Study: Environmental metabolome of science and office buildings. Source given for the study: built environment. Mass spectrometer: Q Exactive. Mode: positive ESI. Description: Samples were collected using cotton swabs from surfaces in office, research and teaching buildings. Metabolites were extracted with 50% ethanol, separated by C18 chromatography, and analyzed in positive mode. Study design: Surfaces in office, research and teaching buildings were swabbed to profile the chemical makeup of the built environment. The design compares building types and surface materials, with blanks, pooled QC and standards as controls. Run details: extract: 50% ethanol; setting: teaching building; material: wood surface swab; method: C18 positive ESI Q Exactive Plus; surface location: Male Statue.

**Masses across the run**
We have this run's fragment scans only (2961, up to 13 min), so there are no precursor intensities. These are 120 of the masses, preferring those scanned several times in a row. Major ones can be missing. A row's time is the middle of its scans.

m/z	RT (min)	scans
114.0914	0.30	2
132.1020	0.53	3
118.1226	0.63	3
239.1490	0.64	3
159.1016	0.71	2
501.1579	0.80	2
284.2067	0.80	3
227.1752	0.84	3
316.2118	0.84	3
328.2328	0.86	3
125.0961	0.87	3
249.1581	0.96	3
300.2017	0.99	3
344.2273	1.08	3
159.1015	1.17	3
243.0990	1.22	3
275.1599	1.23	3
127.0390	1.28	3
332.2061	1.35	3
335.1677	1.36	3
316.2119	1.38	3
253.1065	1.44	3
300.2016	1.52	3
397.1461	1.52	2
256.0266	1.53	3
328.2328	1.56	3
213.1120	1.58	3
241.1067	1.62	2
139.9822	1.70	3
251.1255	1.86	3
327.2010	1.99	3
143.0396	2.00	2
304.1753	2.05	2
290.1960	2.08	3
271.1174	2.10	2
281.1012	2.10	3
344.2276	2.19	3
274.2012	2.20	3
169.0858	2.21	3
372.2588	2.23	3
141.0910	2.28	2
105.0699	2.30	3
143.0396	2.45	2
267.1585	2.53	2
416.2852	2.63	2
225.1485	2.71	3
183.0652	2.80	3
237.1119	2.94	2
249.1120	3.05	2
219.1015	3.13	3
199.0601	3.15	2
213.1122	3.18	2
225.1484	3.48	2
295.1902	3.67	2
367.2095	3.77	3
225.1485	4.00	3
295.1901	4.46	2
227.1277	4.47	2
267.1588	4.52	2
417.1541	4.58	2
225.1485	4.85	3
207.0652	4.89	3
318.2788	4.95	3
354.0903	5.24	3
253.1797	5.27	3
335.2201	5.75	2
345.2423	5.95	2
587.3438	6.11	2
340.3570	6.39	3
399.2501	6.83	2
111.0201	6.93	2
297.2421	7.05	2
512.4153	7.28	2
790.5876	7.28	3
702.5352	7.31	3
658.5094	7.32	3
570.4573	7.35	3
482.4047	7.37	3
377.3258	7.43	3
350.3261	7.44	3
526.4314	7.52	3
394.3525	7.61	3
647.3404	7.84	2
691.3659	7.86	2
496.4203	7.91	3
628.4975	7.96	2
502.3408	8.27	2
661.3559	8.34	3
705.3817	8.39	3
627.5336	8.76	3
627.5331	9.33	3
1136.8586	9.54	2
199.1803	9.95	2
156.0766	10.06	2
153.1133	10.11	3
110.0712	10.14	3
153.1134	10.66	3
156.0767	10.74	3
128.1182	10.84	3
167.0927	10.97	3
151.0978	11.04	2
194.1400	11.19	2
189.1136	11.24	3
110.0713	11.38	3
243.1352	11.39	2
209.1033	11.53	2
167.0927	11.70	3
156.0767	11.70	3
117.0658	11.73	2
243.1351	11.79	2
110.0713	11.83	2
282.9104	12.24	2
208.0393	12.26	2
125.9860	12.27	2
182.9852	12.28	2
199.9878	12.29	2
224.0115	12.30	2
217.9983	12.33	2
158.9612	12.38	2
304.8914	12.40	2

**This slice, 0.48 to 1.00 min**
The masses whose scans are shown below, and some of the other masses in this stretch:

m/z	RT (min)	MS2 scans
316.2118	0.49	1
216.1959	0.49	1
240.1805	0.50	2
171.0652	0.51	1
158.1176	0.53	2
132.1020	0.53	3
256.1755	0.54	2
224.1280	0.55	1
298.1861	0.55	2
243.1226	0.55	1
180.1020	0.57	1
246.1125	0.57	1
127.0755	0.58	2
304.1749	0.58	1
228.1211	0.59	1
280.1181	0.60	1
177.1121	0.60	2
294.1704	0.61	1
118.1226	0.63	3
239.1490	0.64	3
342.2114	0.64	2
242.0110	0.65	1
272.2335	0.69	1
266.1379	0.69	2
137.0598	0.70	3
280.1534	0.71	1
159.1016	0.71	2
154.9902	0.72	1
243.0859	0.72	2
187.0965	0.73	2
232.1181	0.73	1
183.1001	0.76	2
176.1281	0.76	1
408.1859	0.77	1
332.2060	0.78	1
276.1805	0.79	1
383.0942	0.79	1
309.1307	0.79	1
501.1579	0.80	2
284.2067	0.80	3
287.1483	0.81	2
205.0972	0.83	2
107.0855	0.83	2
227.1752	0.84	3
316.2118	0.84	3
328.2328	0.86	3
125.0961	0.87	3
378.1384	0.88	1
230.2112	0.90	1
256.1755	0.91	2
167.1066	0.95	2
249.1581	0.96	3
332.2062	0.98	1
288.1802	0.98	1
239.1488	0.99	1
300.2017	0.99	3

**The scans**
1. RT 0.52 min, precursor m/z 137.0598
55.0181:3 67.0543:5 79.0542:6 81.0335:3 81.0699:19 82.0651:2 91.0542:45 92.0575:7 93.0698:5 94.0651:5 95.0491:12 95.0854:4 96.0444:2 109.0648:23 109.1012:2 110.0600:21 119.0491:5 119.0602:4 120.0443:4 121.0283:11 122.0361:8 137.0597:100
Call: C8H9O2+; most likely C8H8O2 as [M+H]+. No structure assigned. Confidence 0.80.
Candidates for C8H8O2 [M+H]+, with the chance of each:
  4-ethylcyclohexa-3,5-diene-1,2-dione, CCC1=CC(=O)C(=O)C=C1 5%
  3-ethylcyclohexa-3,5-diene-1,2-dione, CCC1=CC=CC(=O)C1=O 5%
  2,6-Dimethylbenzoquinone, CC1=CC(=O)C=C(C)C1=O 4%
  something else 86%
Annotated peaks:
  137.0597 C8H9O2+ (precursor)
  122.0361 C7H6O2+•
  121.0283 C7H5O2+
  119.0491 C8H7O+
  109.0648 C7H9O+
  95.0491 C6H7O+
  93.0698 C7H9+
  91.0542 C7H7+
  81.0699 C6H9+
  81.0335 C5H5O+
  79.0542 C6H7+
  67.0543 C5H7+
  55.0181 C3H3O+

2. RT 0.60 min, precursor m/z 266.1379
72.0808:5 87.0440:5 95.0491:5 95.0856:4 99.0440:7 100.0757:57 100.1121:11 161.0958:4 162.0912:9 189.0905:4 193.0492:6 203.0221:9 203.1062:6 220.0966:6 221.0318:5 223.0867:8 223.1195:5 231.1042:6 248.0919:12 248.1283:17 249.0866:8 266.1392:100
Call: Best ion formula, uncertain: C14H20NO4+. Confidence 0.63.
Annotated peaks:
  266.1392 C14H20NO4+ (precursor)
  248.1283 C14H18NO3+
  220.0966 C12H14NO3+
  203.1062 C13H15O2+
  193.0492 C10H9O4+
  189.0905 C12H13O2+
  162.0912 C10H12NO+
  161.0958 C11H13O+
  99.0440 C5H7O2+
  95.0856 C7H11+
  95.0491 C6H7O+
  87.0440 C4H7O2+

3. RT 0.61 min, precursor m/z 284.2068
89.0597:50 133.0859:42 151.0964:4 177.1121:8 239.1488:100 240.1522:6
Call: Tentatively 3,6,9,12,15-Pentaoxaheptadecan-1-ol, CCOCCOCCOCCOCCOCCO (C12H26O6, [M+NH4]+). Confidence 0.55.
Candidates for C12H26O6 [M+NH4]+, with the chance of each:
  3,6,9,12,15-Pentaoxaheptadecan-1-ol, CCOCCOCCOCCOCCOCCO 55%
  something else 45%
Annotated peaks:
  239.1488 C10H23O6+
  151.0964 C6H15O4+
  133.0859 C6H13O3+
  89.0597 C4H9O2+

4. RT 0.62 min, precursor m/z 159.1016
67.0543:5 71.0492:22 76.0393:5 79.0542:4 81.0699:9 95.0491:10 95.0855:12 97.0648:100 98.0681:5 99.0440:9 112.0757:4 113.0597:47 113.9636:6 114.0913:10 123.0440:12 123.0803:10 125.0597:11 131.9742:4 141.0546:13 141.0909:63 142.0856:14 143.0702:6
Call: Ion formula C8H15O3+; adduct and structure open. Confidence 1.00.
Annotated peaks:
  143.0702 C7H11O3+
  141.0909 C8H13O2+
  125.0597 C7H9O2+
  123.0803 C8H11O+
  113.0597 C6H9O2+
  99.0440 C5H7O2+
  97.0648 C6H9O+
  95.0855 C7H11+
  95.0491 C6H7O+
  81.0699 C6H9+
  79.0542 C6H7+
  71.0492 C4H7O+
  67.0543 C5H7+

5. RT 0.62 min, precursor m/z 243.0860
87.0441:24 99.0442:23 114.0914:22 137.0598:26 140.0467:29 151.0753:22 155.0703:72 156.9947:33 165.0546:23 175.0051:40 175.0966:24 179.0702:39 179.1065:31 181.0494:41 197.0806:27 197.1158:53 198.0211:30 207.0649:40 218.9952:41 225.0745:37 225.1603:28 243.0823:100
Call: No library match. Formula: undetermined. Mass differences fit H2O to 225.0745, 2 H2O to 207.0649, CH2O2 to 197.0806, CH2O2 + H2O to 179.0702. Low-mass fragments fit 155.0703 C8H11O3+, 151.0753 C9H11O2+, 137.0598 C8H9O2+, 99.0442 C5H7O2+, 87.0441 C4H7O2+.

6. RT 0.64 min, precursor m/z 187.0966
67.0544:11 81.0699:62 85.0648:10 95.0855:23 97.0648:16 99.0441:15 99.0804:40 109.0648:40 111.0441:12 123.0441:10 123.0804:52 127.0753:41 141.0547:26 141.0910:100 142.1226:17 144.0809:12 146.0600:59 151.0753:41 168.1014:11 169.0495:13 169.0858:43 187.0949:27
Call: C9H15O4+; most likely C9H14O4 as [M+H]+. No structure assigned. Confidence 0.85.
Annotated peaks:
  187.0949 C9H15O4+ (precursor)
  169.0858 C9H13O3+
  151.0753 C9H11O2+
  141.0910 C8H13O2+
  141.0547 C7H9O3+
  127.0753 C7H11O2+
  123.0804 C8H11O+
  123.0441 C7H7O2+
  111.0441 C6H7O2+
  109.0648 C7H9O+
  99.0804 C6H11O+
  99.0441 C5H7O2+
  97.0648 C6H9O+
  95.0855 C7H11+
  85.0648 C5H9O+
  81.0699 C6H9+
  67.0544 C5H7+

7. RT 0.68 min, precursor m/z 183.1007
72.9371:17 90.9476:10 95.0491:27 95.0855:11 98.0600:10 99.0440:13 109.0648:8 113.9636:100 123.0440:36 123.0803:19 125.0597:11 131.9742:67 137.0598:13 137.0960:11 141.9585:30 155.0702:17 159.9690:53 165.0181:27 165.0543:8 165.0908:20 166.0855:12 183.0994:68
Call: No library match. Formula: undetermined. Mass differences fit H2O to 165.0908, C2H4 to 155.0702, C2H6O to 137.0598, C2H4O2 to 123.0803. Low-mass fragments fit 155.0702 C8H11O3+, 137.0960 C9H13O+, 137.0598 C8H9O2+, 125.0597 C7H9O2+, 123.0803 C8H11O+, 123.0440 C7H7O2+, 109.0648 C7H9O+, 99.0440 C5H7O2+, 95.0855 C7H11+, 95.0491 C6H7O+.

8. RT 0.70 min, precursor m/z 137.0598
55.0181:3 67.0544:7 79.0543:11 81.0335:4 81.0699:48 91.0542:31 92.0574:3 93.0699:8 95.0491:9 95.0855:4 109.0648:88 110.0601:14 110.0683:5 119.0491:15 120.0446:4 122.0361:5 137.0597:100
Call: Ion formula C8H9O2+; adduct and structure open. Confidence 1.00.
Annotated peaks:
  137.0597 C8H9O2+ (precursor)
  119.0491 C8H7O+
  109.0648 C7H9O+
  95.0491 C6H7O+
  93.0699 C7H9+
  91.0542 C7H7+
  81.0699 C6H9+
  81.0335 C5H5O+
  79.0543 C6H7+
  67.0544 C5H7+

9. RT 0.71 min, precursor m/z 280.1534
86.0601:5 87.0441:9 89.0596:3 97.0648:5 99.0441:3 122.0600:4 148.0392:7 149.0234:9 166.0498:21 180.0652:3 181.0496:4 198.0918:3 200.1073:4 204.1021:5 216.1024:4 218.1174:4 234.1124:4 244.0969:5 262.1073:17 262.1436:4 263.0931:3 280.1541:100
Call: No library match. Formula: undetermined. Mass differences fit H2O to 262.1436, C2H6O to 234.1124. Low-mass fragments fit 122.0600 C7H8NO+, 99.0441 C5H7O2+, 97.0648 C6H9O+, 89.0596 C4H9O2+, 87.0441 C4H7O2+, 86.0601 C4H8NO+.

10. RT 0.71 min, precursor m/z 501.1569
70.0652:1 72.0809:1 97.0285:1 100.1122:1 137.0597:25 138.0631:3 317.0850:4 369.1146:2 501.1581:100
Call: Tentatively Kelampayoside A, COc1cc(OC2OC(COC3OCC(O)(CO)C3O)C(O)C(O)C2O)cc(OC)c1OC or a related isomer (C20H30O13, [M+Na]+). Confidence 0.60.
Candidates for C20H30O13 [M+Na]+, with the chance of each:
  Kelampayoside A, COc1cc(OC2OC(COC3OCC(O)(CO)C3O)C(O)C(O)C2O)cc(OC)c1OC 10%
  COc1cc(OC2OC(COC3OCC(O)C(O)C3O)C(O)C(O)C2O)cc(OC)c1OC 5%
  something else 85%
Annotated peaks:
  501.1581 C20H30NaO13+ (precursor)
  369.1146 C15H22NaO9+
  317.0850 C11H18NaO9+
  137.0597 C8H9O2+

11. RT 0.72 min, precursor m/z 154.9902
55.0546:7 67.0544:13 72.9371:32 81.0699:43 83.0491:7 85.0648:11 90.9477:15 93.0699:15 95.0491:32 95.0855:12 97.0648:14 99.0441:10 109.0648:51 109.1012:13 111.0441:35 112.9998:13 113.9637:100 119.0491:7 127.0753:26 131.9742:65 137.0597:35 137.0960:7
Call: Likely iron adduct ion: FeC4H7N2O+. Confidence 0.93.

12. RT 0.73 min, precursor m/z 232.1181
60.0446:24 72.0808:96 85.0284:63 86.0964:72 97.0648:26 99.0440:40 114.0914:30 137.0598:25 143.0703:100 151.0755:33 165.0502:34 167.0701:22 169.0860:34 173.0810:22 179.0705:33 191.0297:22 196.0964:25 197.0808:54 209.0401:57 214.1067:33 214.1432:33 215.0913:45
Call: Ion formula C10H18NO5+; adduct and structure open. Confidence 0.99.
Annotated peaks:
  215.0913 C10H15O5+
  214.1067 C10H16NO4+
  197.0808 C10H13O4+
  196.0964 C10H14NO3+
  179.0705 C10H11O3+
  173.0810 C8H13O4+
  169.0860 C9H13O3+
  167.0701 C9H11O3+
  151.0755 C9H11O2+
  143.0703 C7H11O3+
  137.0598 C8H9O2+
  99.0440 C5H7O2+
  97.0648 C6H9O+
  85.0284 C4H5O2+

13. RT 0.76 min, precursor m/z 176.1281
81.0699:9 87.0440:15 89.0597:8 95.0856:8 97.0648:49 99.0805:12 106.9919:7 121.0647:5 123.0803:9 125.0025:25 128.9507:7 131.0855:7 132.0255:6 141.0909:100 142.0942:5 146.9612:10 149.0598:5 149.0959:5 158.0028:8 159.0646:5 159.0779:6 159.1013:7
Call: C8H18NO3+; most likely C8H14O3 as [M+NH4]+. No structure assigned. Confidence 0.92.
Candidates for C8H14O3 [M+NH4]+, with the chance of each:
  5-ethyl-5-[(1R)-1-hydroxyethyl]oxolan-2-one, CCC1(C(C)O)CCC(=O)O1 5%
  4-ethyl-5-oxohexanoic acid, CCC(CCC(=O)O)C(C)=O 5%
  6-(1-hydroxyethyl)-5-methyloxan-2-one, CC(O)C1OC(=O)CCC1C 4%
  something else 86%
Annotated peaks:
  159.1013 C8H15O3+
  141.0909 C8H13O2+
  123.0803 C8H11O+
  99.0805 C6H11O+
  97.0648 C6H9O+
  95.0856 C7H11+
  89.0597 C4H9O2+
  87.0440 C4H7O2+
  81.0699 C6H9+

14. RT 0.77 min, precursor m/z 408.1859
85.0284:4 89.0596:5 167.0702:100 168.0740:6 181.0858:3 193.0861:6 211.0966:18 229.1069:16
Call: Tentatively COc1cc(CC(O)CO)cc(OC)c1OC1OC(CO)C(O)C(O)C1O or a related isomer (C17H26O10, [M+NH4]+). Confidence 0.52.
Annotated peaks:
  229.1069 C11H17O5+
  211.0966 C11H15O4+
  193.0861 C11H13O3+
  167.0702 C9H11O3+
  89.0596 C4H9O2+

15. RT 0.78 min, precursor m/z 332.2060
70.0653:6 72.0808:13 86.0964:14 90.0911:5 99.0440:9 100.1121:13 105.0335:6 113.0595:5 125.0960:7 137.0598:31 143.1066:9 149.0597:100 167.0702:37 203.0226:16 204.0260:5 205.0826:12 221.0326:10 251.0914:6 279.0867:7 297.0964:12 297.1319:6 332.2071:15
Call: Best ion formula, uncertain: C16H30NO6+. Confidence 0.74.
Annotated peaks:
  332.2071 C16H30NO6+ (precursor)
  167.0702 C9H11O3+
  149.0597 C9H9O2+
  143.1066 C8H15O2+
  137.0598 C8H9O2+
  125.0960 C8H13O+
  113.0595 C6H9O2+
  105.0335 C7H5O+
  99.0440 C5H7O2+

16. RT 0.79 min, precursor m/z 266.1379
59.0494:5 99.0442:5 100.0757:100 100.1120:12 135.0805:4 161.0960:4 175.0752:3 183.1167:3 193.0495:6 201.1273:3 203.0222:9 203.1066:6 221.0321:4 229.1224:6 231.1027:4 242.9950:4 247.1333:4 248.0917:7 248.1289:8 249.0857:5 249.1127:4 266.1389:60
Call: Best ion formula, uncertain: C14H20NO4+. Confidence 0.63.
Annotated peaks:
  266.1389 C14H20NO4+ (precursor)
  248.1289 C14H18NO3+
  203.1066 C13H15O2+
  193.0495 C10H9O4+
  161.0960 C11H13O+
  135.0805 C9H11O+
  99.0442 C5H7O2+
  59.0494 C3H7O+

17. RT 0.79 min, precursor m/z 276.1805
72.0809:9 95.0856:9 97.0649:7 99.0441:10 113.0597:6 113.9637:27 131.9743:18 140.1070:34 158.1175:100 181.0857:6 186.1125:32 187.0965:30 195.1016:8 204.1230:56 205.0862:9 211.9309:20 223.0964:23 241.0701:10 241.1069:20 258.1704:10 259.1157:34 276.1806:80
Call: Best ion formula, uncertain: C13H26NO5+. Confidence 0.89.
Candidates for C13H25NO5 [M+H]+, with the chance of each:
  CC(C)CC(NC(=O)OC(C)(C)C)C(O)CC(=O)O 14%
  something else 86%
Annotated peaks:
  276.1806 C13H26NO5+ (precursor)
  258.1704 C13H24NO4+
  204.1230 C9H18NO4+
  195.1016 C11H15O3+
  187.0965 C9H15O4+
  186.1125 C9H16NO3+
  181.0857 C10H13O3+
  158.1175 C8H16NO2+
  140.1070 C8H14NO+
  113.0597 C6H9O2+
  99.0441 C5H7O2+
  97.0649 C6H9O+
  95.0856 C7H11+
  72.0809 C4H10N+

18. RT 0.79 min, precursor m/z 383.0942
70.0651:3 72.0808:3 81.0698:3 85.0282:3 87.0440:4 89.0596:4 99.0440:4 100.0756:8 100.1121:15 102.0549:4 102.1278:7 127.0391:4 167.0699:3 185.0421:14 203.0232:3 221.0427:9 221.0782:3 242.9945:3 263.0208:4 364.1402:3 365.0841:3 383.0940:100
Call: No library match. Formula: undetermined. Mass differences fit H2O to 365.0841, C6H10O5 to 221.0427. Low-mass fragments fit 127.0391 C6H7O3+, 102.1278 C6H16N+, 102.0549 C4H8NO2+, 100.1121 C6H14N+, 100.0756 C5H10NO+, 99.0440 C5H7O2+, 89.0596 C4H9O2+, 87.0440 C4H7O2+, 85.0282 C4H5O2+, 81.0698 C6H9+, 72.0808 C4H10N+, 70.0651 C4H8N+.

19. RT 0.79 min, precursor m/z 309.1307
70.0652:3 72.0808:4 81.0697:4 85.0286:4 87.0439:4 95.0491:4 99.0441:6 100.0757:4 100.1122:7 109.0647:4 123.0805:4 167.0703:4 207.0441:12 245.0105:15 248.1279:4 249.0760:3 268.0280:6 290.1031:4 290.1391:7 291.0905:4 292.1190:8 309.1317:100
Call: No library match. Formula: undetermined. Low-mass fragments fit 167.0703 C9H11O3+, 123.0805 C8H11O+, 109.0647 C7H9O+, 100.1122 C6H14N+, 100.0757 C5H10NO+, 99.0441 C5H7O2+, 95.0491 C6H7O+, 87.0439 C4H7O2+, 85.0286 C4H5O2+, 81.0697 C6H9+, 72.0808 C4H10N+, 70.0652 C4H8N+.

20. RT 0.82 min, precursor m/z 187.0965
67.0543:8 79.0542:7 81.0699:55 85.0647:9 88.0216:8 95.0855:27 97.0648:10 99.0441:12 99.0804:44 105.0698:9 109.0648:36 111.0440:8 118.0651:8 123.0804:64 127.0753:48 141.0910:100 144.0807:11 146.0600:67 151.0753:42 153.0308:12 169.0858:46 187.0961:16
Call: C9H15O4+; most likely C9H14O4 as [M+H]+. No structure assigned. Confidence 0.86.
Annotated peaks:
  187.0961 C9H15O4+ (precursor)
  169.0858 C9H13O3+
  151.0753 C9H11O2+
  141.0910 C8H13O2+
  127.0753 C7H11O2+
  123.0804 C8H11O+
  111.0440 C6H7O2+
  109.0648 C7H9O+
  105.0698 C8H9+
  99.0804 C6H11O+
  99.0441 C5H7O2+
  97.0648 C6H9O+
  95.0855 C7H11+
  85.0647 C5H9O+
  81.0699 C6H9+
  79.0542 C6H7+
  67.0543 C5H7+

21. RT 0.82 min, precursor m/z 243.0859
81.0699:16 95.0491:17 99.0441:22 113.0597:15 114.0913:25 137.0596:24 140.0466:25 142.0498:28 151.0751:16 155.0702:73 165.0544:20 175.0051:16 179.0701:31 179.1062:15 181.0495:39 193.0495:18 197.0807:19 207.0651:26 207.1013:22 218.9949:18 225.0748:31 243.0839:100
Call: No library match. Formula: undetermined. Mass differences fit H2O to 225.0748, 2 H2O to 207.0651, CH2O2 to 197.0807, CH2O2 + H2O to 179.0701. Low-mass fragments fit 155.0702 C8H11O3+, 137.0596 C8H9O2+, 113.0597 C6H9O2+, 99.0441 C5H7O2+, 95.0491 C6H7O+, 81.0699 C6H9+.

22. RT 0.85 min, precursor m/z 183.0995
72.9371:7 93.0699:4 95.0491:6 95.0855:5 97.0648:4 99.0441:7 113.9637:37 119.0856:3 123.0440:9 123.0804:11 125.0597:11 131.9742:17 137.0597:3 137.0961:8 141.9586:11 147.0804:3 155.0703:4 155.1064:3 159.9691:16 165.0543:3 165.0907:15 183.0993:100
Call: Best ion formula, uncertain: C6H11N6O+. A better scan would help confirm this.

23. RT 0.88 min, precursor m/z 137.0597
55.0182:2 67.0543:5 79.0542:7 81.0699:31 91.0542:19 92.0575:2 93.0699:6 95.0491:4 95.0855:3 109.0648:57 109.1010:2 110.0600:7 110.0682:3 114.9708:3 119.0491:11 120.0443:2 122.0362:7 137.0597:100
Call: Ion formula C8H9O2+; adduct and structure open. Confidence 1.00.
Annotated peaks:
  137.0597 C8H9O2+ (precursor)
  122.0362 C7H6O2+•
  119.0491 C8H7O+
  109.0648 C7H9O+
  95.0491 C6H7O+
  93.0699 C7H9+
  91.0542 C7H7+
  81.0699 C6H9+
  79.0542 C6H7+
  67.0543 C5H7+

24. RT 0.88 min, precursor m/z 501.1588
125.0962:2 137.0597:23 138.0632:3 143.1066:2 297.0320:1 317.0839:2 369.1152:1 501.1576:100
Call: Tentatively Kelampayoside A, COc1cc(OC2OC(COC3OCC(O)(CO)C3O)C(O)C(O)C2O)cc(OC)c1OC or a related isomer (C20H30O13, [M+Na]+). Confidence 0.60.
Candidates for C20H30O13 [M+Na]+, with the chance of each:
  Kelampayoside A, COc1cc(OC2OC(COC3OCC(O)(CO)C3O)C(O)C(O)C2O)cc(OC)c1OC 10%
  COc1cc(OC2OC(COC3OCC(O)C(O)C3O)C(O)C(O)C2O)cc(OC)c1OC 5%
  something else 85%
Annotated peaks:
  501.1576 C20H30NaO13+ (precursor)
  369.1152 C15H22NaO9+
  317.0839 C11H18NaO9+
  143.1066 C8H15O2+
  137.0597 C8H9O2+
  125.0962 C8H13O+

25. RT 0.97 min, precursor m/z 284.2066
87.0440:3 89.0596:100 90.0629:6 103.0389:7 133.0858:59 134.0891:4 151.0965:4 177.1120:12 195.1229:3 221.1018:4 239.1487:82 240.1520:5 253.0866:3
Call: Tentatively 3,6,9,12,15-Pentaoxaheptadecan-1-ol, CCOCCOCCOCCOCCOCCO (C12H26O6, [M+NH4]+). Confidence 0.55. Likely class: Organooxygen compounds.
Candidates for C12H26O6 [M+NH4]+, with the chance of each:
  3,6,9,12,15-Pentaoxaheptadecan-1-ol, CCOCCOCCOCCOCCOCCO 55%
  something else 45%
Annotated peaks:
  239.1487 C10H23O6+
  133.0858 C6H13O3+
  103.0389 C4H7O3+
  89.0596 C4H9O2+

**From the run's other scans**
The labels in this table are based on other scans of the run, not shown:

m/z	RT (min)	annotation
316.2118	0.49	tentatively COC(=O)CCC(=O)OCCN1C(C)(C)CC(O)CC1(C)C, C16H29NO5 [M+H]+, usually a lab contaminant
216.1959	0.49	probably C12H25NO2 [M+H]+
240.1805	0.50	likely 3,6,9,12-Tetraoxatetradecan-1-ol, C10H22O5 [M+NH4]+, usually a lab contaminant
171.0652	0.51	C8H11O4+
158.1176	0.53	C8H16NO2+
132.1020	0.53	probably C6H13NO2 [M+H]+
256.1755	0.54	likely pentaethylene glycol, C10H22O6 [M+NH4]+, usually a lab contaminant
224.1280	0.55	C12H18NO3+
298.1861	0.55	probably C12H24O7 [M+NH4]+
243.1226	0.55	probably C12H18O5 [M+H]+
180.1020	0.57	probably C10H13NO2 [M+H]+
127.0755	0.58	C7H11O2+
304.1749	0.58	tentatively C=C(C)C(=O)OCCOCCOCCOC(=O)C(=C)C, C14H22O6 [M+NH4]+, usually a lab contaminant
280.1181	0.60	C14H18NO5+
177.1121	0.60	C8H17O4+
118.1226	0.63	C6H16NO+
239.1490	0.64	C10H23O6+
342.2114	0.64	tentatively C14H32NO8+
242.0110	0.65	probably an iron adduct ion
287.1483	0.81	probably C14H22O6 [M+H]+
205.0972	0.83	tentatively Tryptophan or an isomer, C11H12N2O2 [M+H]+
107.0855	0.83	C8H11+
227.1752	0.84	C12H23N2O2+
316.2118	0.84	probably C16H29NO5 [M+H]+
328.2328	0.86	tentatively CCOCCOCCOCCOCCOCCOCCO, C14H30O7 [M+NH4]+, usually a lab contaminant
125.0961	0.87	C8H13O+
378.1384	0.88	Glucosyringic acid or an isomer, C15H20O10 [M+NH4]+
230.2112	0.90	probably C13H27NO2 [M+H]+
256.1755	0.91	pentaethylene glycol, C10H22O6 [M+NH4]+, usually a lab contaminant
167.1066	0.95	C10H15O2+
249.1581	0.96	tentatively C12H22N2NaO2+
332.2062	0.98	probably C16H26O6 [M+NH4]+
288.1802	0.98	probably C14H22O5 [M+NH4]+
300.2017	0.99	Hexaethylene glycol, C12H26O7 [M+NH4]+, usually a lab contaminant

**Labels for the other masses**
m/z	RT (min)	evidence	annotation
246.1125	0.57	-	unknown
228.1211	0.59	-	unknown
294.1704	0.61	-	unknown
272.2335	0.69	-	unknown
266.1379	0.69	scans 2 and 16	tentatively C14H20NO4+
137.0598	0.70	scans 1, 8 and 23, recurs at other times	probably C8H8O2 [M+H]+ (perhaps background, or a peak's tail)
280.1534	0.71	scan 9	unknown
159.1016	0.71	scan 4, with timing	probably [M+H]+ of the molecule that gives 176.1281 (C8H14O3)
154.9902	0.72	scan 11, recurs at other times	probably an iron adduct ion (perhaps background, or a peak's tail)
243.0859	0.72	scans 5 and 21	unknown
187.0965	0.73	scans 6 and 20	probably C9H14O4 [M+H]+
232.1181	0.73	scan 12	C10H18NO5+
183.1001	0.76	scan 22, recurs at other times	tentatively C6H11N6O+ (perhaps background, or a peak's tail)
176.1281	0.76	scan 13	probably C8H14O3 [M+NH4]+
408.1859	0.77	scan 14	tentatively COc1cc(CC(O)CO)cc(OC)c1OC1OC(CO)C(O)C(O)C1O or an isomer, C17H26O10 [M+NH4]+
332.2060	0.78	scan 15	tentatively C16H30NO6+
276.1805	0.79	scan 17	tentatively C13H26NO5+
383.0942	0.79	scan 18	unknown
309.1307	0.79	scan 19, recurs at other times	unknown (perhaps background, or a peak's tail)
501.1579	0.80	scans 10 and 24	tentatively Kelampayoside A or an isomer, C20H30O13 [M+Na]+
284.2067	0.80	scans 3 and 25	tentatively 3,6,9,12,15-Pentaoxaheptadecan-1-ol, C12H26O6 [M+NH4]+, usually a lab contaminant
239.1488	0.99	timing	probably [M+H]+ of the molecule that gives 256.1755 (pentaethylene glycol), usually a lab contaminant

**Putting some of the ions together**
- At 0.76 min, 2 masses probably come from one molecule, C8H14O3: 176.1281 [M+NH4]+ and 159.1016 [M+H]+.
- At 0.91 min, 2 masses probably come from one molecule, pentaethylene glycol (C10H22O6), usually a lab contaminant: 256.1755 [M+NH4]+ and 239.1488 [M+H]+.